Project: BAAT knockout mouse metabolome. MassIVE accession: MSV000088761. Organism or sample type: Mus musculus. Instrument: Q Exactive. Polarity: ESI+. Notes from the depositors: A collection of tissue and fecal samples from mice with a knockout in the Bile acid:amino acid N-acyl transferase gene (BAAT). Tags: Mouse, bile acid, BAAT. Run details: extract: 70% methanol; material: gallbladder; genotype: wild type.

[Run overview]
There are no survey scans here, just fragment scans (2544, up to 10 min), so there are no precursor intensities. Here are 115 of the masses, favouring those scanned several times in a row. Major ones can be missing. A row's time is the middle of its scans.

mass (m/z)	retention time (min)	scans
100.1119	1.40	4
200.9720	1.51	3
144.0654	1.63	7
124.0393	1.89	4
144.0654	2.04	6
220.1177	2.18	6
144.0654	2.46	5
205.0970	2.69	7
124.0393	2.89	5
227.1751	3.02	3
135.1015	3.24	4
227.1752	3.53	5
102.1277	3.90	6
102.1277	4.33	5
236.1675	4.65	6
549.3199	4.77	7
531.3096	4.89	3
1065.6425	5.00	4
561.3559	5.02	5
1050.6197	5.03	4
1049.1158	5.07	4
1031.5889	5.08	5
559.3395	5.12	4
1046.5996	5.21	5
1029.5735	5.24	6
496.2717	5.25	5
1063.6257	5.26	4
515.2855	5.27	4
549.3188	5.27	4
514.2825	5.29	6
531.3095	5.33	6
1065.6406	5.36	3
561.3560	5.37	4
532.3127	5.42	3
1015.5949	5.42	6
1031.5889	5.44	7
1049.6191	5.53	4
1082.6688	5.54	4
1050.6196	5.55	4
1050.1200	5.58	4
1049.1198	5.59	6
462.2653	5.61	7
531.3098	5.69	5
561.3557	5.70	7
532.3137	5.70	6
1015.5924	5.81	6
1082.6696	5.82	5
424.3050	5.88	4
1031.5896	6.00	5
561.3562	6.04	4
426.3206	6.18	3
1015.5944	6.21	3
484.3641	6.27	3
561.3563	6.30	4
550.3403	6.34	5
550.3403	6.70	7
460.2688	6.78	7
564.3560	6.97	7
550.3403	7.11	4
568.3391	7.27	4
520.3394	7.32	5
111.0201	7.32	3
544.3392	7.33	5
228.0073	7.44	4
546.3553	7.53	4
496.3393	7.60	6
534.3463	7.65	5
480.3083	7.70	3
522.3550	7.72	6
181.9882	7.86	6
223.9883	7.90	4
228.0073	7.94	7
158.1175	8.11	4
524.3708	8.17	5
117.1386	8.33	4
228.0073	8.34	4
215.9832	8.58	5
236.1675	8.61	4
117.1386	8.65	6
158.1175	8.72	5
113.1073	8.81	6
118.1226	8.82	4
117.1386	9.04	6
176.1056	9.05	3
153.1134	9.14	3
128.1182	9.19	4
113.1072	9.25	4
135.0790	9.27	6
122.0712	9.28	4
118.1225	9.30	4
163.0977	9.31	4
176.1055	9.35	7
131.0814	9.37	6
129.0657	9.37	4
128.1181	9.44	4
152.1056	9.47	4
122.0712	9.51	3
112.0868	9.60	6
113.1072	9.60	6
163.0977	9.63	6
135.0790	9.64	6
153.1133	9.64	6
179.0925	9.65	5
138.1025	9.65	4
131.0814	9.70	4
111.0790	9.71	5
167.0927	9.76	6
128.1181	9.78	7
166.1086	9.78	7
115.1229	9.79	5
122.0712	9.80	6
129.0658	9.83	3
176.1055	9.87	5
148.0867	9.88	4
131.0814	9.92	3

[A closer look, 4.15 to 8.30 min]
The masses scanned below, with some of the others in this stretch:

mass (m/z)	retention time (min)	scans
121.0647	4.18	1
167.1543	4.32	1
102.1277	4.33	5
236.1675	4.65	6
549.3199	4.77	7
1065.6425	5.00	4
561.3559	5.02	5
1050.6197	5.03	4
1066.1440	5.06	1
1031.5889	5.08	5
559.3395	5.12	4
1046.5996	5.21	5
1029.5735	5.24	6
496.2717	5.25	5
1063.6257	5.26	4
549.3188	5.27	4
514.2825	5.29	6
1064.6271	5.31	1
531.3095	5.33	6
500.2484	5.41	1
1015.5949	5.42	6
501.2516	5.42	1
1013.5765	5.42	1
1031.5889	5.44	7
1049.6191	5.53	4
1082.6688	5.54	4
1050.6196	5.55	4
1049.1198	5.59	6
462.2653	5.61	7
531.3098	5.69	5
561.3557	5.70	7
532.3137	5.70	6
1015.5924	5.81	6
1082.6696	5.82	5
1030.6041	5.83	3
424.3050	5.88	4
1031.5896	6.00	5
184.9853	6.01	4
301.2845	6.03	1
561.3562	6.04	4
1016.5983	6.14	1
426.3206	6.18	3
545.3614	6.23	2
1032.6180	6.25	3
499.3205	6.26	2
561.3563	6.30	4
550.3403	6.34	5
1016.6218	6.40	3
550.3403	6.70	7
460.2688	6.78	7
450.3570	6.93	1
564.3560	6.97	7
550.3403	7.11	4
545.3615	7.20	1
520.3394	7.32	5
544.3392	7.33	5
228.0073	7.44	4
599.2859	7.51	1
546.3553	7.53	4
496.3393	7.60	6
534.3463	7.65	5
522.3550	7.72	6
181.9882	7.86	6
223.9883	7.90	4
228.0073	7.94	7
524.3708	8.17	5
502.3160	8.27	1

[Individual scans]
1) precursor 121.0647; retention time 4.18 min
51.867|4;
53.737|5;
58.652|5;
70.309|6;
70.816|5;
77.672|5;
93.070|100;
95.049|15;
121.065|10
Ion formula C8H9O+; adduct and structure open. (p = 1.00).
Peak formulas, by exact mass:
- 121.065 precursor
- 95.049 C6H7O+ (loss of C2H2)
- 93.070 C7H9+ (loss of CO)

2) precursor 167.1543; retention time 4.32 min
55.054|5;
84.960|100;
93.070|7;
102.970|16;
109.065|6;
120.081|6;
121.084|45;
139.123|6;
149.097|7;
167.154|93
Ion formula probably C10H19N2+. Much of the strong signal is not assigned to this ion.

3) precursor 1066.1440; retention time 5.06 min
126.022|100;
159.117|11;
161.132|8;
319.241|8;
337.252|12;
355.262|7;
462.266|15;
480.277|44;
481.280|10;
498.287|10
By mass alone: 161.132 C12H17+, 159.117 C12H15+.

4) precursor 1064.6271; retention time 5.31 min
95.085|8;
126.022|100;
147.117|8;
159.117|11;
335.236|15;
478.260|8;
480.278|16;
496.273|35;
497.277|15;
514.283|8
By mass alone: 159.117 C12H15+, 147.117 C11H15+, 95.085 C7H11+.

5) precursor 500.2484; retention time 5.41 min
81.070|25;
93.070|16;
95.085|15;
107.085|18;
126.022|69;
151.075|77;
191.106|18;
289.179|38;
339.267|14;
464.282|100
Ion C24H38NO10+, likely [M+NH4]+ of C24H34O10; structure open. This scan alone may not settle the call. (p = 0.92).
Peak formulas, by exact mass:
- 289.179 C18H25O3+
- 191.106 C12H15O2+
- 151.075 C9H11O2+
- 107.085 C8H11+
- 95.085 C7H11+
- 93.070 C7H9+
- 81.070 C6H9+

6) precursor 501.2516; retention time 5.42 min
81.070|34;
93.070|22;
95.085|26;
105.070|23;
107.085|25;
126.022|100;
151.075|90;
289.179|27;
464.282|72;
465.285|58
Ion C24H38NO10+, likely [M+NH4]+ of C24H34O10; structure open. The selected precursor is its M+1 isotope peak. (p = 0.82)

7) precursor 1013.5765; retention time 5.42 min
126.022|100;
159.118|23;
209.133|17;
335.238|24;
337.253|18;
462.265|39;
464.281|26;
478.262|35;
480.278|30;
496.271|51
Ion formula probably C52H89N2O13S2+. This ion alone may not settle the call. (p = 0.78).
Peak formulas, by exact mass:
- 480.278 C26H42NO5S+
- 478.262 C26H40NO5S+
- 464.281 C26H42NO4S+
- 462.265 C29H36NO4+
- 337.253 C24H33O+
- 209.133 C16H17+
- 126.022 C2H8NO3S+

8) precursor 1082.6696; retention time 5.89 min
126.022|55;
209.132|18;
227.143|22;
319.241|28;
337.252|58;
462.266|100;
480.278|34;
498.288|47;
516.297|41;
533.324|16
Unknown.

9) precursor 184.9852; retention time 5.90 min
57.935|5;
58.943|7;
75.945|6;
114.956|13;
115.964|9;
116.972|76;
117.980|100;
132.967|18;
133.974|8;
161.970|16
Likely inorganic or metal-containing ion. (p = 0.80)

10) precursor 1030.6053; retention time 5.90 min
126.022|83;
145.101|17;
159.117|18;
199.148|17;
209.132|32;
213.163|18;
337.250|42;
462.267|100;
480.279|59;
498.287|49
By mass alone: 159.117 C12H15+, 145.101 C11H13+.

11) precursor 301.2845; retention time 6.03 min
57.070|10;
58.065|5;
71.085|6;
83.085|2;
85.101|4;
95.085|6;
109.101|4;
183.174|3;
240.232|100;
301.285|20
[M+H]+ of C17H36N2O2; probably lauramidopropyl dimethylamine oxide, CCCCCCCCCCCC(=O)NCCC[N+](C)(C)[O-] or a near isomer. (p = 0.77). Likely class: Fatty Acyls.
Peak formulas, by exact mass:
- 301.285 precursor
- 240.232 C15H30NO+ (loss of C2H7NO)
- 95.085 C7H11+
- 85.101 C6H13+
- 71.085 C5H11+
- 58.065 C3H8N+
- 57.070 C4H9+

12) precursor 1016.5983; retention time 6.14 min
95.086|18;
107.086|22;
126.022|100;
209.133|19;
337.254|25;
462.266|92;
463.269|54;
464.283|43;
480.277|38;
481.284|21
By mass alone: 107.086 C8H11+, 95.086 C7H11+.

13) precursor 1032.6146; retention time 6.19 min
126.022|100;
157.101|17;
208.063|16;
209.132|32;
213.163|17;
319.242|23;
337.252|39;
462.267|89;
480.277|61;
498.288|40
By mass alone: 157.101 C12H13+.

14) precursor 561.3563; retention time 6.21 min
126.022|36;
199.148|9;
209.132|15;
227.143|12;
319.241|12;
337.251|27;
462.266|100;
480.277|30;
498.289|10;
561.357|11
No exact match. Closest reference: Taurocholic acid, CC(CCC(=O)NCCS(=O)(=O)O)C1CCC2C3C(O)CC4CC(O)CCC4(C)C3CC(O)C12C ([M+NH4]+ 533.3255), shifted by +28.0313 (+C2H4). Formula C28H49NO7S, [M+NH4]+. The scaffold is a hypothesis.
Peak formulas, by exact mass:
- 561.357 precursor
- 498.289 C26H44NO6S+
- 480.277 C26H42NO5S+
- 462.266 C26H40NO4S+
- 337.251 C16H37N2O3S+
- 319.241 C16H35N2O2S+
- 227.143 C16H19O+
- 199.148 C15H19+
- 126.022 C2H8NO3S+

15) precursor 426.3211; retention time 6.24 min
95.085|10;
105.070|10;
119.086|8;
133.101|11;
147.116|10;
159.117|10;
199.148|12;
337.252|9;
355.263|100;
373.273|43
Formula C24H40O5, ion [M+NH4]+. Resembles cholic acid (CC(CCC(=O)O)C1CCC2C3C(O)CC4CC(O)CCC4(C)C3CC(O)C12C) but not peak for peak; possibly an isomer. Belongs to Lipids and lipid-like molecules / Steroids and steroid derivatives.
Peak formulas, by exact mass:
- 373.273 C24H37O3+ (loss of 2 H2O + NH3)
- 355.263 C24H35O2+
- 337.252 C24H33O+
- 199.148 C15H19+
- 159.117 C12H15+
- 147.116 C11H15+
- 133.101 C10H13+
- 119.086 C9H11+
- 105.070 C8H9+
- 95.085 C7H11+

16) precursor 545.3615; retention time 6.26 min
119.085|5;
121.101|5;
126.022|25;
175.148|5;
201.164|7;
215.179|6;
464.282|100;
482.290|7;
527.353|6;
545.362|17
Ion formula C28H53N2O6S+; adduct and structure open. (p = 0.98). Likely class: Steroids and steroid derivatives.
Peak formulas, by exact mass:
- 545.362 precursor
- 464.282 C26H42NO4S+
- 215.179 C16H23+
- 201.164 C15H21+
- 175.148 C13H19+
- 126.022 C2H8NO3S+
- 121.101 C9H13+
- 119.085 C9H11+

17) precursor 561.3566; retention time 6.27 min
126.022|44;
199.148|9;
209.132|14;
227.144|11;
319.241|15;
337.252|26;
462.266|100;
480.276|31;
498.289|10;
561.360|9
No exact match. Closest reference: Taurocholic acid, CC(CCC(=O)NCCS(=O)(=O)O)C1CCC2C3C(O)CC4CC(O)CCC4(C)C3CC(O)C12C ([M+NH4]+ 533.3255), shifted by +28.0313 (+C2H4). So [M+NH4]+ of C28H49NO7S. The scaffold is a hypothesis.
Peak formulas, by exact mass:
- 561.360 precursor
- 498.289 C26H44NO6S+
- 480.276 C26H42NO5S+
- 462.266 C26H40NO4S+
- 337.252 C16H37N2O3S+
- 319.241 C16H35N2O2S+
- 227.144 C16H19O+
- 199.148 C15H19+
- 126.022 C2H8NO3S+

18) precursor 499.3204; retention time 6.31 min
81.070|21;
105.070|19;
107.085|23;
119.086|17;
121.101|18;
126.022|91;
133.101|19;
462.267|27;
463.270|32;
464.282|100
Ion formula probably C26H47N2O5S+. (p = 0.69). Likely class: Steroids and steroid derivatives.
Chance of each structure for C26H43NO5S [M+NH4]+:
- CC(CCC(=O)NCCS(=O)(=O)O)C1CCC2C3CC=C4CC(O)CCC4(C)C3CCC12C 8%
- CC(CCC(=O)NCCS(=O)(=O)O)C1CCC2C3C(O)CC4CC=CCC4(C)C3CCC12C (in silico) 3%
- not listed 89%
Peak formulas, by exact mass:
- 464.282 C26H42NO4S+ (loss of H2O + NH3)
- 133.101 C10H13+
- 126.022 C2H8NO3S+
- 121.101 C9H13+
- 119.086 C9H11+
- 107.085 C8H11+
- 105.070 C8H9+
- 81.070 C6H9+

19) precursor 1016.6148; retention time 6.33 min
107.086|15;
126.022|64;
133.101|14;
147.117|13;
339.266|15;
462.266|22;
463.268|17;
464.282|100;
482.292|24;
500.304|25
By mass alone: 147.117 C11H15+, 133.101 C10H13+, 107.086 C8H11+.

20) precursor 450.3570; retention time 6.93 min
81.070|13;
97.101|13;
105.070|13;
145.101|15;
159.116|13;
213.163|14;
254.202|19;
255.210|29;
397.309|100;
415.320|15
Ion C27H48NO4+, likely [M+NH4]+ of C27H44O4; structure open. (p = 0.71). Likely class: Steroids and steroid derivatives.
Chance of each structure for C27H44O4 [M+NH4]+:
- 3beta,7alpha-Dihydroxy-5-cholestenoate, CC(CCCC(C)C1CCC2C3C(O)C=C4CC(O)CCC4(C)C3CCC12C)C(=O)O 11%
- not listed 89%
Peak formulas, by exact mass:
- 415.320 C27H43O3+ (loss of H2O + NH3)
- 397.309 C27H41O2+ (loss of 2 H2O + NH3)
- 213.163 C16H21+
- 159.116 C12H15+
- 145.101 C11H13+
- 105.070 C8H9+
- 97.101 C7H13+
- 81.070 C6H9+

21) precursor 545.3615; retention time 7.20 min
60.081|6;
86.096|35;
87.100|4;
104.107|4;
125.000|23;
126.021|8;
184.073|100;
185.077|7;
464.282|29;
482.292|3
By mass alone: 86.096 C5H12N+, 60.081 C3H10N+.

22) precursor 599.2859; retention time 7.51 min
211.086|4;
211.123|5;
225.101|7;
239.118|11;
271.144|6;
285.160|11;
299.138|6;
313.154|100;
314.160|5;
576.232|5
Ion C34H39N4O6+, likely [M+H]+ of C34H38N4O6; structure open. (p = 0.95). Likely class: Tetrapyrroles and derivatives.
Chance of each structure for C34H38N4O6 [M+H]+:
- C=CC1=C(C)C(=Cc2[nH]c(Cc3[nH]c(C=C4NC(=O)C(C)=C4C=C)c(C)c3CCC(=O)O)c(CCC(=O)OC)c2C)NC1=O 11%
- C=CC1=C(C)C(=O)NC1=Cc1[nH]c(C(C)c2[nH]c(C=C3NC(=O)C(C)=C3C=C)c(C)c2CCC(=O)O)c(CCC(=O)O)c1C 8%
- C=CC1=C(C)C(=Cc2[nH]c(Cc3[nH]c(C=C4NC(=O)C(C)=C4C=C)c(C)c3CCC(=O)OC)c(CCC(=O)O)c2C)NC1=O 8%
- C=CC1=C(C)C(=Cc2[nH]c(Cc3[nH]c(C=C4NC(=O)C(C=C)=C4C)c(C)c3CCC(=O)OC)c(CCC(=O)O)c2C)NC1=O 6%
- C=CC1=C(C)C(=O)NC1=Cc1[nH]c(Cc2[nH]c(C=C3NC(=O)C(C)=C3C=C)c(C)c2CCC(=O)OC)c(CCC(=O)O)c1C 4%
- not listed 63%
Peak formulas, by exact mass:
- 313.154 C18H21N2O3+
- 299.138 C17H19N2O3+
- 285.160 C17H21N2O2+
- 271.144 C16H19N2O2+
- 239.118 C15H15N2O+
- 225.101 C14H13N2O+
- 211.123 C14H15N2+
- 211.086 C13H11N2O+

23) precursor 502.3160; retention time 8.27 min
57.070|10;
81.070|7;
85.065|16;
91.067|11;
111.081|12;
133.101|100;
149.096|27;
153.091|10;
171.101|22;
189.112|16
Likely CCCc1ccc(C2OC(C(O)CO)C3OC(c4ccc(CCC)cc4)OC(CCC)C3O2)cc1 (C29H40O6, [M+NH4]+). (p = 0.78). Likely class: Benzene and substituted derivatives.
Chance of each structure for C29H40O6 [M+NH4]+:
- CCCc1ccc(C2OC(C(O)CO)C3OC(c4ccc(CCC)cc4)OC(CCC)C3O2)cc1 78%
- not listed 22%
Peak formulas, by exact mass:
- 189.112 C9H17O4+
- 171.101 C9H15O3+
- 153.091 C9H13O2+
- 149.096 C10H13O+
- 133.101 C10H13+
- 111.081 C7H11O+
- 85.065 C5H9O+
- 81.070 C6H9+
- 57.070 C4H9+

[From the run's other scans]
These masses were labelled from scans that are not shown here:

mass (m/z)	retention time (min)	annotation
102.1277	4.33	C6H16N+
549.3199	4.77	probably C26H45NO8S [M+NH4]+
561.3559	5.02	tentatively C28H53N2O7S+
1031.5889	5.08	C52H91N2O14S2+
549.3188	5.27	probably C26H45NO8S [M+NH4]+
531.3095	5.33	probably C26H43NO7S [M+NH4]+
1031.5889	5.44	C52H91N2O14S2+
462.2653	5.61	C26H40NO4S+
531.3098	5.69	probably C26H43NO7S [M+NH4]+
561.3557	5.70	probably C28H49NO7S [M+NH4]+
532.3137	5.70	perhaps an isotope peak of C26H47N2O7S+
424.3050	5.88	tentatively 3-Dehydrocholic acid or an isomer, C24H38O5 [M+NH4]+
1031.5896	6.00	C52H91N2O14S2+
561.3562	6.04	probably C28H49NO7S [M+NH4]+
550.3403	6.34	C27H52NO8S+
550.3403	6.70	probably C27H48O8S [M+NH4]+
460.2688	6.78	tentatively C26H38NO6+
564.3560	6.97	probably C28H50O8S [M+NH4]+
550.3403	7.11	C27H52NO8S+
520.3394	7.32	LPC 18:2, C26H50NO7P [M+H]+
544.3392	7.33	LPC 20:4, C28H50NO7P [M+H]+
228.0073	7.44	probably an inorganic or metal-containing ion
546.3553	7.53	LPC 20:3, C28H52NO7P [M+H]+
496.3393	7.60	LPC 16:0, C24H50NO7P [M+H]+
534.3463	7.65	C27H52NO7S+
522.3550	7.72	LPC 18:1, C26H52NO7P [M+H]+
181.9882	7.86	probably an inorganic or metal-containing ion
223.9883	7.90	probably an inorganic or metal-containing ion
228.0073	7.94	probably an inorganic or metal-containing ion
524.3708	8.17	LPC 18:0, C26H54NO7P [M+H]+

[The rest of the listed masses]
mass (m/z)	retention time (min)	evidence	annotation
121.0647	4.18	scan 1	C8H9O+
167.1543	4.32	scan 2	tentatively C10H19N2+ (the spectrum may be mixed)
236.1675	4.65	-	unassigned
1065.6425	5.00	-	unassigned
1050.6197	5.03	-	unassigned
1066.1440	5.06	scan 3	unassigned
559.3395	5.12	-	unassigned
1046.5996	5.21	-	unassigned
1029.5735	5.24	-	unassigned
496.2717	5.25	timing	probably [M+H-2H2O]+ of the molecule that gives 549.3188 (C26H45NO8S)
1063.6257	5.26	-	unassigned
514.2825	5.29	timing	probably [M+H-H2O]+ of the molecule that gives 549.3188 (C26H45NO8S)
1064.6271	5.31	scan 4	unassigned
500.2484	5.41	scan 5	probably C24H34O10 [M+NH4]+
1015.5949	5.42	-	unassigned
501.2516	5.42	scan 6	perhaps an isotope peak of C24H38NO10+
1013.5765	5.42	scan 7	tentatively C52H89N2O13S2+
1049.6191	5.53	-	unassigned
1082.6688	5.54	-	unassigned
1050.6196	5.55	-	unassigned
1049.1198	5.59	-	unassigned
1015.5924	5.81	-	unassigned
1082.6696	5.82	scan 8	unassigned
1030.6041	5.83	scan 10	unassigned
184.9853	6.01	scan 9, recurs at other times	probably an inorganic or metal-containing ion (perhaps background, or a peak's tail)
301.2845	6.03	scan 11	likely lauramidopropyl dimethylamine oxide or an isomer, C17H36N2O2 [M+H]+, usually a lab contaminant
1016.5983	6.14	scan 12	unassigned
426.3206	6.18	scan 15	tentatively cholic acid or an isomer, C24H40O5 [M+NH4]+
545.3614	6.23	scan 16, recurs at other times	C28H53N2O6S+ (perhaps background, or a peak's tail)
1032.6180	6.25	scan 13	unassigned
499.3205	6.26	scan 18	tentatively C26H47N2O5S+
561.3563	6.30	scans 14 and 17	probably C28H49NO7S [M+NH4]+
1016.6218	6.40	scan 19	unassigned
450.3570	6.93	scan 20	probably C27H44O4 [M+NH4]+
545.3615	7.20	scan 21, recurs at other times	unassigned (perhaps background, or a peak's tail)
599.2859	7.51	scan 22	probably C34H38N4O6 [M+H]+
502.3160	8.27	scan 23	likely CCCc1ccc(C2OC(C(O)CO)C3OC(c4ccc(CCC)cc4)OC(CCC)C3O2)cc1, C29H40O6 [M+NH4]+

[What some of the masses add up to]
- At 5.27 min, 3 masses probably come from one molecule, C26H45NO8S: 549.3188 [M+NH4]+, 514.2825 [M+H-H2O]+ and 496.2717 [M+H-2H2O]+.